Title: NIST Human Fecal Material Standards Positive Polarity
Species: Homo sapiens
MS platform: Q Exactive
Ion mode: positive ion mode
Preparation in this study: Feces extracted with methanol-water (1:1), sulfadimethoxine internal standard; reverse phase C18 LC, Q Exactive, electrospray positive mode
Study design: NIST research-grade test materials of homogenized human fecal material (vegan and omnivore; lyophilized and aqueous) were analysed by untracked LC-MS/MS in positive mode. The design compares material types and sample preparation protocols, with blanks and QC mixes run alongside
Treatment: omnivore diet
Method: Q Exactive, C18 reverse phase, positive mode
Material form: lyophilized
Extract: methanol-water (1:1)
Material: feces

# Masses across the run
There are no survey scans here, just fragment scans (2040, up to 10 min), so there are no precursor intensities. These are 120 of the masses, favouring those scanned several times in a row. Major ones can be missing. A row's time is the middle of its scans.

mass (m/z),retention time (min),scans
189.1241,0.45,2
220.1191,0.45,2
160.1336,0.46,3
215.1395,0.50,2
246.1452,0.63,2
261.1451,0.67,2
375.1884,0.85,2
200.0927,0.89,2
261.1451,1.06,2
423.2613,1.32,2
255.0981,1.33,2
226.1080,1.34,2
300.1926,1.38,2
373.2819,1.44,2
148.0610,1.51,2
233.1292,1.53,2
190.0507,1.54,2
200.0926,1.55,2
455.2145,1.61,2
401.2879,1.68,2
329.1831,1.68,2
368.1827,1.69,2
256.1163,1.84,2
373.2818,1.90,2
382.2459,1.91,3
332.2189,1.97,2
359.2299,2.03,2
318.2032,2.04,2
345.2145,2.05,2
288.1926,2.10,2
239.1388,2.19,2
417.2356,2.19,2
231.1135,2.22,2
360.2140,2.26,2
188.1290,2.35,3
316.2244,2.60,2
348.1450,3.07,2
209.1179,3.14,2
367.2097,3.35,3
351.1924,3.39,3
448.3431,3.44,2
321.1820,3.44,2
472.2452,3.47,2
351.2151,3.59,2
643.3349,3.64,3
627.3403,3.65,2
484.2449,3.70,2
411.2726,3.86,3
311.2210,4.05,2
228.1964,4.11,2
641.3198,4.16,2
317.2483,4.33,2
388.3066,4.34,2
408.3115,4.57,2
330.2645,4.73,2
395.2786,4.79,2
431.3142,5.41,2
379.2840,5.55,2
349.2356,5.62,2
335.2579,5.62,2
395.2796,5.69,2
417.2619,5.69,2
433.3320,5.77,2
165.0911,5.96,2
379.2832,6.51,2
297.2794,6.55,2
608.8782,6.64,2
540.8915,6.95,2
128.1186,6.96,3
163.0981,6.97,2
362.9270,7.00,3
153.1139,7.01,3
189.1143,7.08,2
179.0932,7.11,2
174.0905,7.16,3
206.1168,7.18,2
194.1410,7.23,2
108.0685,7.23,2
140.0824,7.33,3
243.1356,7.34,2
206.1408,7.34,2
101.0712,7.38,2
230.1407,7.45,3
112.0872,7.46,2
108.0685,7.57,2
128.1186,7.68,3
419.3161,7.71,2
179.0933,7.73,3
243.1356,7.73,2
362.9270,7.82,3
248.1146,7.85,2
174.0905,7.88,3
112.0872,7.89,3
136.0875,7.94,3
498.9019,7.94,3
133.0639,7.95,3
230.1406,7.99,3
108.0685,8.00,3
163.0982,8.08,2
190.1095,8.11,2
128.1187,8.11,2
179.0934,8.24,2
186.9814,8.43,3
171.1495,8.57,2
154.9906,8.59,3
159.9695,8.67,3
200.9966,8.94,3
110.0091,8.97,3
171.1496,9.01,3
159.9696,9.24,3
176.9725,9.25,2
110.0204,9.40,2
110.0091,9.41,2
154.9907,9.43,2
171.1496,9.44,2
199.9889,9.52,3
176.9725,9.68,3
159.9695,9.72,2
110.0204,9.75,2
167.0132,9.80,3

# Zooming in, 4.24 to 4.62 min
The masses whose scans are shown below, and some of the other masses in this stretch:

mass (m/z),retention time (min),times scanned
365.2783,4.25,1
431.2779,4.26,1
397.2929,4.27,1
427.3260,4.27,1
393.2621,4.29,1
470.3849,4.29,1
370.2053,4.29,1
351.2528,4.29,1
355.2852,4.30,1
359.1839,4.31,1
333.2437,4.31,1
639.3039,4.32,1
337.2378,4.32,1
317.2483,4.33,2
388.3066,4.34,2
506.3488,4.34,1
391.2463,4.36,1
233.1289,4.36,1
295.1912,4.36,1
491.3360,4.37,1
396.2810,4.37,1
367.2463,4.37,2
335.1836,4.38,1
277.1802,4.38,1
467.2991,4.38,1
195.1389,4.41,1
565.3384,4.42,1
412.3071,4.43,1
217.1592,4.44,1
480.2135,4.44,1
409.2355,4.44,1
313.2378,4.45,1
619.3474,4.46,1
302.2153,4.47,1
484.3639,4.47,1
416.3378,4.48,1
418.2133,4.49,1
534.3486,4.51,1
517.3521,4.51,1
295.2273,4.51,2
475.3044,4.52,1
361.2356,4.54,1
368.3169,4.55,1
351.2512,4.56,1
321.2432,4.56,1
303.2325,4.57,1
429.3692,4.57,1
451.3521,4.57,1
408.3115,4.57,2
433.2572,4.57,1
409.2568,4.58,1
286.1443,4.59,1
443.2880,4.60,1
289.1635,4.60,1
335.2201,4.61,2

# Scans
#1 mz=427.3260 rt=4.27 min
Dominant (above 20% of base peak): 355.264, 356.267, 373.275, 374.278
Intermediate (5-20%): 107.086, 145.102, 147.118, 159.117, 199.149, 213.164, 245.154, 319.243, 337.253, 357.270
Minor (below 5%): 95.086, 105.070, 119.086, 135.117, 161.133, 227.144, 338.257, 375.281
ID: C24H44NO5+; most likely C24H40O5 as [M+NH4]+. No structure assigned. What was isolated is the M+1 isotope of that ion.

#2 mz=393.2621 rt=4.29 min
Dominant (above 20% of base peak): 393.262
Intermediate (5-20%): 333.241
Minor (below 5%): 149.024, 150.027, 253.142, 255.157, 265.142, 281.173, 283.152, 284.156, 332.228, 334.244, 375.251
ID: C21H38NaO5+; most likely C21H38O5 as [M+Na]+. No structure assigned. Likely class: Fatty Acyls.
Candidates for C21H38O5 [M+Na]+, with the chance of each:
- 1,4r-diacetoxy-2r-hydroxy-n-heptadeca-16-ene, C=CCCCCCCCCCCCC(CC(O)COC(C)=O)OC(C)=O, p=0.06
- [(2R,4R)-2-acetyloxy-1-hydroxyheptadec-16-en-4-yl] acetate, C=CCCCCCCCCCCCC(CC(CO)OC(C)=O)OC(C)=O, p=0.05
- 1,2r-diacetoxy-4r-hydroxy-n-heptadeca-16-ene, C=CCCCCCCCCCCCC(O)CC(COC(C)=O)OC(C)=O, p=0.05
- none of these, p=0.84
Peak formulas, by exact mass:
- 253.142 C12H22NaO4+
- 255.157 C12H24NaO4+
- 265.142 C13H22NaO4+
- 281.173 C14H26NaO4+
- 283.152 C13H24NaO5+
- 333.241 C19H34NaO3+ loss of C2H4O2
- 375.251 C21H36NaO4+ loss of H2O
- 393.262 C21H38NaO5+ (precursor)

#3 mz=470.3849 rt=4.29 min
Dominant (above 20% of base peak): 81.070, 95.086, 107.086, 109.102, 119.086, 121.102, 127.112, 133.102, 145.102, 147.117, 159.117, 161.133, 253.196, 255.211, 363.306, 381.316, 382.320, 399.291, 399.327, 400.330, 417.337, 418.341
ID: C27H52NO5+; most likely C27H48O5 as [M+NH4]+. No structure assigned. Likely class: Steroids and steroid derivatives.
Candidates for C27H48O5 [M+NH4]+, with the chance of each:
- 5beta-Bufol, CC(CCCC(C)(O)CO)C1CCC2C3C(O)CC4CC(O)CCC4(C)C3CC(O)C12C, p=0.14
- 5b-Cholestane-3a,7a,12a,24,25-pentol, CC(CCC(O)C(C)(C)O)C1CCC2C3C(O)CC4CC(O)CCC4(C)C3CC(O)C12C, p=0.08
- 5b-Cholestane-3a,7a,12a,23R,25-pentol, CC(CC(O)CC(C)(C)O)C1CCC2C3C(O)CC4CC(O)CCC4(C)C3CC(O)C12C, p=0.05
- 5beta-cholestane-3alpha,7alpha,12alpha,24,26-pentol, CC(CO)C(O)CCC(C)C1CCC2C3C(O)CC4CC(O)CCC4(C)C3CC(O)C12C, p=0.04
- none of these, p=0.69
Peak formulas, by exact mass:
- 81.070 C6H9+
- 95.086 C7H11+
- 107.086 C8H11+
- 109.102 C8H13+
- 119.086 C9H11+
- 121.102 C9H13+
- 127.112 C8H15O+
- 133.102 C10H13+
- 145.102 C11H13+
- 147.117 C11H15+
- 159.117 C12H15+
- 161.133 C12H17+
- 253.196 C19H25+
- 255.211 C19H27+
- 381.316 C27H41O+
- 399.327 C27H43O2+
- 417.337 C27H45O3+ loss of 2 H2O + NH3

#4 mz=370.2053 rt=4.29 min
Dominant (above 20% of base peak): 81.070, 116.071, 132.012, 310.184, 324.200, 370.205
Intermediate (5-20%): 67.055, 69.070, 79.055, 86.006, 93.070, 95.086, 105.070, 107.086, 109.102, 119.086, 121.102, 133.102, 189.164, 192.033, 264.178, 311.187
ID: C19H32NO4S+; most likely C19H31NO4S as [M+H]+. No structure assigned. Likely class: Carboxylic acids and derivatives.
Peak formulas, by exact mass:
- 67.055 C5H7+
- 69.070 C5H9+
- 79.055 C6H7+
- 81.070 C6H9+
- 86.006 C3H4NS+
- 93.070 C7H9+
- 95.086 C7H11+
- 105.070 C8H9+
- 107.086 C8H11+
- 109.102 C8H13+
- 116.071 C5H10NO2+
- 119.086 C9H11+
- 121.102 C9H13+
- 132.012 C4H6NO2S+
- 133.102 C10H13+
- 189.164 C14H21+
- 192.033 C6H10NO4S+
- 264.178 C16H26NS+
- 310.184 C17H28NO2S+ loss of C2H4O2
- 324.200 C18H30NO2S+ loss of CH2O2
- 370.205 C19H32NO4S+ (precursor)

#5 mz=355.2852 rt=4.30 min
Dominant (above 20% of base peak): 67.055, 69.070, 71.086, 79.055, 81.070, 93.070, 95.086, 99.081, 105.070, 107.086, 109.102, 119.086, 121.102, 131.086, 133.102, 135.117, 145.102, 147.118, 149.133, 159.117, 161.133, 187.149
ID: C21H39O4+; most likely C21H38O4 as [M+H]+. No structure assigned.
Peak formulas, by exact mass:
- 67.055 C5H7+
- 69.070 C5H9+
- 71.086 C5H11+
- 79.055 C6H7+
- 81.070 C6H9+
- 93.070 C7H9+
- 95.086 C7H11+
- 99.081 C6H11O+
- 105.070 C8H9+
- 107.086 C8H11+
- 109.102 C8H13+
- 119.086 C9H11+
- 121.102 C9H13+
- 131.086 C10H11+
- 133.102 C10H13+
- 135.117 C10H15+
- 145.102 C11H13+
- 147.118 C11H15+
- 149.133 C11H17+
- 159.117 C12H15+
- 161.133 C12H17+
- 187.149 C14H19+

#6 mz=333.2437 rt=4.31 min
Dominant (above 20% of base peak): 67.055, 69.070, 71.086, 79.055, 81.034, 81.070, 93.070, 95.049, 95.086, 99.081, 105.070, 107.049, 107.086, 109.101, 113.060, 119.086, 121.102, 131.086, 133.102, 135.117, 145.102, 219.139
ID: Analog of terpestacin (CC1=CCC2(C)C(=O)C(=O)C(=C(C)CO)C2CCC(C)C(O)CCC(C)=CCC1); mass difference -70.0419, -C4H6O. Likely C21H32O3, observed as [M+H]+. The link is tentative.
Peak formulas, by exact mass:
- 67.055 C5H7+
- 79.055 C6H7+
- 81.034 C5H5O+
- 81.070 C6H9+
- 93.070 C7H9+
- 95.086 C7H11+
- 105.070 C8H9+
- 107.049 C7H7O+
- 107.086 C8H11+
- 109.101 C8H13+
- 119.086 C9H11+
- 121.102 C9H13+
- 131.086 C10H11+
- 133.102 C10H13+
- 135.117 C10H15+
- 145.102 C11H13+
- 219.139 C14H19O2+

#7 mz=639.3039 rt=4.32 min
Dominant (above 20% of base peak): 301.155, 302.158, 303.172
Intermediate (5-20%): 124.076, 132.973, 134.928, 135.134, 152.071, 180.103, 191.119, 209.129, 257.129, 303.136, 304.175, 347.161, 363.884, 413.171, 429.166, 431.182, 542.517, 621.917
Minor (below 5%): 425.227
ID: Low-mass fragments fit 152.071 C8H10NO2+, 124.076 C7H10NO+.

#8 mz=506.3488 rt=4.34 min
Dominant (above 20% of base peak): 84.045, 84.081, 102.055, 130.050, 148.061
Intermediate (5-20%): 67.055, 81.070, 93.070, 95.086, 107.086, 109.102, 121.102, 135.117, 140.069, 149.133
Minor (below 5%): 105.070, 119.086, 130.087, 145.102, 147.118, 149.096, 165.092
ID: [M+H]+ of C29H47NO6; a weak lead is glutamylolithocholic acid, CC(CCC(=O)NC(CCC(=O)O)C(=O)O)C1CCC2C3CCC4CC(O)CCC4(C)C3CCC12C or something close to it.
Candidates for C29H47NO6 [M+H]+, with the chance of each:
- glutamylolithocholic acid, CC(CCC(=O)NC(CCC(=O)O)C(=O)O)C1CCC2C3CCC4CC(O)CCC4(C)C3CCC12C, p=0.32
- none of these, p=0.68
Peak formulas, by exact mass:
- 67.055 C5H7+
- 81.070 C6H9+
- 84.045 C4H6NO+
- 84.081 C5H10N+
- 93.070 C7H9+
- 95.086 C7H11+
- 102.055 C4H8NO2+
- 105.070 C8H9+
- 107.086 C8H11+
- 109.102 C8H13+
- 119.086 C9H11+
- 121.102 C9H13+
- 130.050 C5H8NO3+
- 130.087 C6H12NO2+
- 135.117 C10H15+
- 145.102 C11H13+
- 147.118 C11H15+
- 148.061 C5H10NO4+
- 149.096 C10H13O+
- 149.133 C11H17+
- 165.092 C10H13O2+

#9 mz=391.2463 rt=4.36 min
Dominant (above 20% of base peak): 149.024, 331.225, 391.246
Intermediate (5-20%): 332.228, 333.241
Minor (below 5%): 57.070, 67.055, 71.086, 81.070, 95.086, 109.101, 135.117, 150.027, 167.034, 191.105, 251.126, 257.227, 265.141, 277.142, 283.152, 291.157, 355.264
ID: C21H36NaO5+; most likely C21H36O5 as [M+Na]+. No structure assigned.
Candidates for C21H36O5 [M+Na]+, with the chance of each:
- 1,2r-diacetoxy-4r-hydroxy-n-heptadeca-16-yne, C#CCCCCCCCCCCCC(O)CC(COC(C)=O)OC(C)=O, p=0.10
- [(2R,4R)-2-acetyloxy-1-hydroxyheptadec-16-yn-4-yl] acetate, C#CCCCCCCCCCCCC(CC(CO)OC(C)=O)OC(C)=O, p=0.10
- 1,4r-diacetoxy-2r-hydroxy-n-heptadec-16-yne, C#CCCCCCCCCCCCC(CC(O)COC(C)=O)OC(C)=O, p=0.04
- none of these, p=0.76
Peak formulas, by exact mass:
- 57.070 C4H9+
- 71.086 C5H11+
- 149.024 C8H5O3+
- 167.034 C8H7O4+
- 251.126 C12H20NaO4+
- 265.141 C13H22NaO4+
- 331.225 C19H32NaO3+ loss of C2H4O2
- 333.241 C19H34NaO3+ loss of C2H2O2
- 391.246 C21H36NaO5+ (precursor)

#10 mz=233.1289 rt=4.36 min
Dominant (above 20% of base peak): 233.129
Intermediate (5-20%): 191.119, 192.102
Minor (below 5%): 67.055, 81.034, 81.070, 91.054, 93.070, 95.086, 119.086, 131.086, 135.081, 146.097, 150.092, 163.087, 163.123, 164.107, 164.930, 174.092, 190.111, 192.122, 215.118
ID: The ion is C13H17N2O2+.
Peak formulas, by exact mass:
- 67.055 C5H7+
- 81.034 C5H5O+
- 81.070 C6H9+
- 91.054 C7H7+
- 93.070 C7H9+
- 95.086 C7H11+
- 119.086 C9H11+
- 131.086 C10H11+
- 135.081 C9H11O+ loss of C4H6N2O
- 146.097 C10H12N+ loss of C3H5NO2
- 150.092 C9H12NO+ loss of C4H5NO
- 163.087 C9H11N2O+ loss of C4H6O
- 163.123 C10H15N2+ loss of C3H2O2
- 164.107 C10H14NO+ loss of C3H3NO
- 174.092 C11H12NO+ loss of C2H5NO
- 190.111 C11H14N2O+•
- 191.119 C11H15N2O+ loss of C2H2O
- 192.102 C11H14NO2+ loss of C2H3N
- 215.118 C13H15N2O+ loss of H2O
- 233.129 C13H17N2O2+ (precursor)

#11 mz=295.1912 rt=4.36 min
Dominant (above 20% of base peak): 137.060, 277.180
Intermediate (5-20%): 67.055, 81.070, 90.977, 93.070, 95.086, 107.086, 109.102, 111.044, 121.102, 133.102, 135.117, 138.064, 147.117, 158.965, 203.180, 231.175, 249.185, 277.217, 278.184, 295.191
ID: The ion is C17H27O4+.
Peak formulas, by exact mass:
- 67.055 C5H7+
- 81.070 C6H9+
- 93.070 C7H9+
- 95.086 C7H11+
- 107.086 C8H11+
- 109.102 C8H13+
- 111.044 C6H7O2+
- 121.102 C9H13+
- 133.102 C10H13+
- 135.117 C10H15+
- 137.060 C8H9O2+
- 147.117 C11H15+
- 203.180 C15H23+ loss of C2H4O4
- 231.175 C16H23O+ loss of CH2O2 + H2O
- 249.185 C16H25O2+ loss of CH2O2
- 277.180 C17H25O3+ loss of H2O
- 295.191 C17H27O4+ (precursor)

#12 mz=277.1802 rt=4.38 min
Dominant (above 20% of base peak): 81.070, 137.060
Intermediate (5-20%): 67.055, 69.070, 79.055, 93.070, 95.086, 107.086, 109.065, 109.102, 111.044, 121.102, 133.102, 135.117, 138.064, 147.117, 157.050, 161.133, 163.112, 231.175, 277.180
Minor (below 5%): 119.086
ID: The ion is C17H25O3+.
Peak formulas, by exact mass:
- 67.055 C5H7+
- 69.070 C5H9+
- 79.055 C6H7+
- 81.070 C6H9+
- 93.070 C7H9+
- 95.086 C7H11+
- 107.086 C8H11+
- 109.065 C7H9O+
- 109.102 C8H13+
- 111.044 C6H7O2+
- 119.086 C9H11+
- 121.102 C9H13+
- 133.102 C10H13+
- 135.117 C10H15+
- 137.060 C8H9O2+
- 147.117 C11H15+
- 161.133 C12H17+
- 163.112 C11H15O+
- 231.175 C16H23O+ loss of CH2O2
- 277.180 C17H25O3+ (precursor)

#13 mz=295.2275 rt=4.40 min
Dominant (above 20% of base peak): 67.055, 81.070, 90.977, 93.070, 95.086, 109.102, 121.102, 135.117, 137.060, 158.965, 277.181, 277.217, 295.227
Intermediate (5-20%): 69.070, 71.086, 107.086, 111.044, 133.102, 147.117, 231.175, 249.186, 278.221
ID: The ion is C18H31O3+.
Peak formulas, by exact mass:
- 67.055 C5H7+
- 69.070 C5H9+
- 71.086 C5H11+
- 81.070 C6H9+
- 93.070 C7H9+
- 95.086 C7H11+
- 107.086 C8H11+
- 109.102 C8H13+
- 111.044 C6H7O2+
- 121.102 C9H13+
- 133.102 C10H13+
- 135.117 C10H15+
- 137.060 C8H9O2+
- 147.117 C11H15+
- 231.175 C16H23O+
- 249.186 C16H25O2+ loss of C2H6O
- 277.217 C18H29O2+ loss of H2O
- 295.227 C18H31O3+ (precursor)

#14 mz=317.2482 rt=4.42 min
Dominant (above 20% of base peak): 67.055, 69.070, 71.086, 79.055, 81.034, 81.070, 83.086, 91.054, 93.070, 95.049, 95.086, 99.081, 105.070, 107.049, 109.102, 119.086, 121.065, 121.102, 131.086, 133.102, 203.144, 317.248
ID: The ion is C21H33O2+.
Peak formulas, by exact mass:
- 67.055 C5H7+
- 69.070 C5H9+
- 71.086 C5H11+
- 79.055 C6H7+
- 81.034 C5H5O+
- 81.070 C6H9+
- 83.086 C6H11+
- 91.054 C7H7+
- 93.070 C7H9+
- 95.049 C6H7O+
- 95.086 C7H11+
- 99.081 C6H11O+
- 105.070 C8H9+
- 107.049 C7H7O+
- 109.102 C8H13+
- 119.086 C9H11+
- 121.065 C8H9O+
- 121.102 C9H13+
- 131.086 C10H11+
- 133.102 C10H13+
- 203.144 C14H19O+
- 317.248 C21H33O2+ (precursor)

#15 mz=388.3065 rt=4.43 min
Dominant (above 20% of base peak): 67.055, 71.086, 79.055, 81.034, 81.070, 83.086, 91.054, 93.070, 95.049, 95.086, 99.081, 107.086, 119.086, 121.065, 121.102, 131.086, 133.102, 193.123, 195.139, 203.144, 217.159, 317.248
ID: Elutes with scan 2, and together they fit one molecule, C21H38O5, as [M+Na]+ there and [M+NH4]+ here. So this ion is probably C21H42NO5+.
Peak formulas, by exact mass:
- 67.055 C5H7+
- 71.086 C5H11+
- 79.055 C6H7+
- 81.034 C5H5O+
- 81.070 C6H9+
- 83.086 C6H11+
- 91.054 C7H7+
- 93.070 C7H9+
- 95.049 C6H7O+
- 95.086 C7H11+
- 99.081 C6H11O+
- 107.086 C8H11+
- 119.086 C9H11+
- 121.065 C8H9O+
- 121.102 C9H13+
- 131.086 C10H11+
- 133.102 C10H13+
- 193.123 C12H17O2+
- 195.139 C12H19O2+
- 203.144 C14H19O+
- 317.248 C21H33O2+

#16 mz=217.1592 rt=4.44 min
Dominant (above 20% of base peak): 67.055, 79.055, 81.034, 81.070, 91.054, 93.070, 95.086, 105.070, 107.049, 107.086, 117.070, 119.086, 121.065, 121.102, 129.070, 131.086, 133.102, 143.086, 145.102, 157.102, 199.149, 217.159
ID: The ion is C15H21O+.
Peak formulas, by exact mass:
- 67.055 C5H7+
- 79.055 C6H7+
- 81.034 C5H5O+
- 81.070 C6H9+
- 91.054 C7H7+
- 93.070 C7H9+
- 95.086 C7H11+
- 105.070 C8H9+
- 107.049 C7H7O+
- 107.086 C8H11+
- 117.070 C9H9+
- 119.086 C9H11+ loss of C6H10O
- 121.065 C8H9O+ loss of C7H12
- 121.102 C9H13+ loss of C6H8O
- 129.070 C10H9+ loss of C5H12O
- 131.086 C10H11+ loss of C5H10O
- 133.102 C10H13+ loss of C5H8O
- 143.086 C11H11+ loss of C4H10O
- 145.102 C11H13+ loss of C4H8O
- 157.102 C12H13+ loss of C3H8O
- 199.149 C15H19+ loss of H2O
- 217.159 C15H21O+ (precursor)

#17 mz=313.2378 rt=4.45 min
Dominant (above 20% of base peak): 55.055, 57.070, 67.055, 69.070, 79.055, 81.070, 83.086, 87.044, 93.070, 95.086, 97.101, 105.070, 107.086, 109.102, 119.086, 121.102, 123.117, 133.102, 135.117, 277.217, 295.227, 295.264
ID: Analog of FA 18:2;O; mass difference +15.9949, +O. Formula C18H32O4, [M+H]+. Suggests an extra oxygen (hydroxylated or oxidized form). The scaffold is a hypothesis.
Peak formulas, by exact mass:
- 55.055 C4H7+
- 57.070 C4H9+
- 67.055 C5H7+
- 69.070 C5H9+
- 79.055 C6H7+
- 81.070 C6H9+
- 83.086 C6H11+
- 87.044 C4H7O2+
- 93.070 C7H9+
- 95.086 C7H11+
- 97.101 C7H13+
- 105.070 C8H9+
- 107.086 C8H11+
- 109.102 C8H13+
- 119.086 C9H11+
- 121.102 C9H13+
- 123.117 C9H15+
- 133.102 C10H13+
- 135.117 C10H15+
- 277.217 C18H29O2+ loss of 2 H2O
- 295.227 C18H31O3+ loss of H2O

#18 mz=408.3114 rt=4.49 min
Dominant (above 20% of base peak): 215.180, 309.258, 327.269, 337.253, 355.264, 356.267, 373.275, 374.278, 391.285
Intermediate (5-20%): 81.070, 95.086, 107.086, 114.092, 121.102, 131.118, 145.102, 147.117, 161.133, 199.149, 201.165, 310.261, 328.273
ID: The ion is C24H42NO4+. Likely class: Steroids and steroid derivatives.
Peak formulas, by exact mass:
- 81.070 C6H9+
- 95.086 C7H11+
- 107.086 C8H11+
- 121.102 C9H13+
- 145.102 C11H13+
- 147.117 C11H15+
- 161.133 C12H17+
- 199.149 C15H19+
- 201.165 C15H21+
- 215.180 C16H23+
- 309.258 C23H33+
- 327.269 C23H35O+
- 337.253 C24H33O+
- 355.264 C24H35O2+ loss of 2 H2O + NH3
- 373.275 C24H37O3+ loss of H2O + NH3
- 391.285 C24H39O4+ loss of NH3

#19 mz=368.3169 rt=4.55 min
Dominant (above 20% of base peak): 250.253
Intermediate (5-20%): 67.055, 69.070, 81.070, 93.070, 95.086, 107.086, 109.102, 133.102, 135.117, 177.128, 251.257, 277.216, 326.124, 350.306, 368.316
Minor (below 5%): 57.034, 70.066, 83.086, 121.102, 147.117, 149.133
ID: C22H42NO3+; most likely C22H41NO3 as [M+H]+. No structure assigned.
Peak formulas, by exact mass:
- 57.034 C3H5O+
- 67.055 C5H7+
- 69.070 C5H9+
- 70.066 C4H8N+
- 81.070 C6H9+
- 83.086 C6H11+
- 93.070 C7H9+
- 95.086 C7H11+
- 107.086 C8H11+
- 109.102 C8H13+
- 121.102 C9H13+
- 133.102 C10H13+
- 135.117 C10H15+
- 147.117 C11H15+
- 149.133 C11H17+
- 177.128 C12H17O+
- 250.253 C17H32N+
- 350.306 C22H40NO2+ loss of H2O
- 368.316 C22H42NO3+ (precursor)

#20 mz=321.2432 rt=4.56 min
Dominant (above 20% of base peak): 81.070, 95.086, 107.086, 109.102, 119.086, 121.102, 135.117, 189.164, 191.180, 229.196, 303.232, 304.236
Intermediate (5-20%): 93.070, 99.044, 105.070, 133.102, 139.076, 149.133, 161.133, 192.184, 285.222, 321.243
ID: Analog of Sclareolide (CC1(C)CCCC2(C)C1CCC1(C)OC(=O)CC12); mass difference +70.0419, +C4H6O. That gives C20H32O3 ([M+H]+). The link is tentative.
Peak formulas, by exact mass:
- 81.070 C6H9+
- 93.070 C7H9+
- 95.086 C7H11+
- 107.086 C8H11+
- 109.102 C8H13+
- 119.086 C9H11+
- 121.102 C9H13+
- 133.102 C10H13+
- 135.117 C10H15+
- 139.076 C8H11O2+
- 149.133 C11H17+
- 161.133 C12H17+
- 189.164 C14H21+
- 191.180 C14H23+
- 285.222 C20H29O+ loss of 2 H2O
- 303.232 C20H31O2+ loss of H2O
- 321.243 C20H33O3+ (precursor)

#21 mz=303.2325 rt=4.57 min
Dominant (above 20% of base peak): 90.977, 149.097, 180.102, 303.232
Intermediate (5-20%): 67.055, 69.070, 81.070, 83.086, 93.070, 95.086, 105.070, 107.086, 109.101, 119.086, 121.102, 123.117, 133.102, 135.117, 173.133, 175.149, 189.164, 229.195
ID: Comes out with scan 20, and together they fit one molecule, C20H32O3, as [M+H]+ there and [M+H-H2O]+ here. The ion is then C20H31O2+.
Peak formulas, by exact mass:
- 67.055 C5H7+
- 69.070 C5H9+
- 81.070 C6H9+
- 83.086 C6H11+
- 93.070 C7H9+
- 95.086 C7H11+
- 105.070 C8H9+
- 107.086 C8H11+
- 109.101 C8H13+
- 119.086 C9H11+
- 121.102 C9H13+
- 123.117 C9H15+
- 133.102 C10H13+
- 135.117 C10H15+
- 149.097 C10H13O+
- 173.133 C13H17+
- 175.149 C13H19+
- 189.164 C14H21+
- 229.195 C17H25+ loss of C3H6O2
- 303.232 C20H31O2+ (precursor)

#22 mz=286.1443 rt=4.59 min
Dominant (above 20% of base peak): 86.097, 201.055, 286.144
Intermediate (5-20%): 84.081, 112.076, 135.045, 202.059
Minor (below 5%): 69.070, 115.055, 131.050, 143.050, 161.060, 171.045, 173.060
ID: [M+H]+, C17H19NO3, O=C(C=CC=Cc1ccc2c(c1)OCO2)N1CCCCC1, Piperine [level 2] Isomers are not excluded. Class: Alkaloids and derivatives.
Peak formulas, by exact mass:
- 69.070 C5H9+
- 84.081 C5H10N+ tetrahydropyridinium (piperidine type)
- 86.097 C5H12N+ (*N1CCCCC1)
- 112.076 C6H10NO+ (*C(=O)N1CCCCC1)
- 115.055 C9H7+
- 135.045 C8H7O2+
- 143.050 C10H7O+
- 171.045 C11H7O2+
- 173.060 C11H9O2+ (*C=CC=Cc1ccc2c(c1)OCO2)
- 201.055 C12H9O3+ (*C(=O)C=CC=Cc1ccc2c(c1)OCO2)
- 286.144 C17H20NO3+ (precursor)

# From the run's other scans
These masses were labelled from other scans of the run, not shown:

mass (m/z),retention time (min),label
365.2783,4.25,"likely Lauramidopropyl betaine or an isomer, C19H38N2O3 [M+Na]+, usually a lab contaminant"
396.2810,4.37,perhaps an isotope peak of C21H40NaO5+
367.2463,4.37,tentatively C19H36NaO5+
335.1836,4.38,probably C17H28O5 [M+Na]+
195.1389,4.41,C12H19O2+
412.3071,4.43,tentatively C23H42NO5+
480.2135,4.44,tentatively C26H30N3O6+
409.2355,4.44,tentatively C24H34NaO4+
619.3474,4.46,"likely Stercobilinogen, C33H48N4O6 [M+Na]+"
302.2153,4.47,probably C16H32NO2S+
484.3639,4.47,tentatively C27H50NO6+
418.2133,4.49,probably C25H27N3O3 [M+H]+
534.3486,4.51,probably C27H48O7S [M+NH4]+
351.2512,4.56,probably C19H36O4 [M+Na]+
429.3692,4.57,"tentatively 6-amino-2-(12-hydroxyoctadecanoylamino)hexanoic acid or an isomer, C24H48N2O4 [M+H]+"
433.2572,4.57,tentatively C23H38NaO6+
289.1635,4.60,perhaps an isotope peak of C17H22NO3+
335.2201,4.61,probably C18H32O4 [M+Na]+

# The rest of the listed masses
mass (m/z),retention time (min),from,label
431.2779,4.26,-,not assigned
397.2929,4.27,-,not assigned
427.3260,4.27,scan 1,perhaps an isotope peak of C24H44NO5+
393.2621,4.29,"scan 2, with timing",probably [M+Na]+ of the molecule that gives 388.3066 (C21H38O5)
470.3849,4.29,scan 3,probably C27H48O5 [M+NH4]+
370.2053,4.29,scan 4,probably C19H31NO4S [M+H]+
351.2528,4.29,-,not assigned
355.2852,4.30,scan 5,probably C21H38O4 [M+H]+
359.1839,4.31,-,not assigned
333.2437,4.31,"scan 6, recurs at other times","probably C21H32O3 [M+H]+ (perhaps background, or a peak's tail)"
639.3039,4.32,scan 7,not assigned
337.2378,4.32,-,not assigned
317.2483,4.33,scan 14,C21H33O2+
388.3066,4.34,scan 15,probably C21H38O5 [M+NH4]+
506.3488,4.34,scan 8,"tentatively glutamylolithocholic acid or an isomer, C29H47NO6 [M+H]+"
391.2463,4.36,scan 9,probably C21H36O5 [M+Na]+
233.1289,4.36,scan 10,C13H17N2O2+
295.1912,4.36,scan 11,C17H27O4+
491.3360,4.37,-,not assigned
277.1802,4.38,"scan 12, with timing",probably [M+H-2H2O]+ of the molecule that gives 335.1836 (C17H28O5)
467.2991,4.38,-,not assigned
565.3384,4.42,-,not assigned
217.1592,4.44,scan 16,C15H21O+
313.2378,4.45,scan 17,probably C18H32O4 [M+H]+
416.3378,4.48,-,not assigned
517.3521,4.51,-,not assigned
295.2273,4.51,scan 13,C18H31O3+
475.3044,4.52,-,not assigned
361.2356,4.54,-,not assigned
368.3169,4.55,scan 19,probably C22H41NO3 [M+H]+
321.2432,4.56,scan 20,probably C20H32O3 [M+H]+
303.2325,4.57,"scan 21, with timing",probably [M+H-H2O]+ of the molecule that gives 321.2432 (C20H32O3)
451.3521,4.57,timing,probably [M+Na]+ of the molecule that gives 429.3692 (C24H48N2O4)
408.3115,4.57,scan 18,C24H42NO4+
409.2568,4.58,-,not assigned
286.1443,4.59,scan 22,"putatively Piperine, C17H19NO3 [M+H]+"
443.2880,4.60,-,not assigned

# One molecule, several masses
- At 4.34 min, 2 masses probably come from one molecule, C21H38O5: 388.3066 [M+NH4]+ and 393.2621 [M+Na]+.
- At 4.38 min, 2 masses probably come from one molecule, C17H28O5: 335.1836 [M+Na]+ and 277.1802 [M+H-2H2O]+.
- At 4.56 min, 2 masses probably come from one molecule, C20H32O3: 321.2432 [M+H]+ and 303.2325 [M+H-H2O]+.
- At 4.57 min, 2 masses probably come from one molecule, tentatively 6-amino-2-(12-hydroxyoctadecanoylamino)hexanoic acid or an isomer (C24H48N2O4): 429.3692 [M+H]+ and 451.3521 [M+Na]+.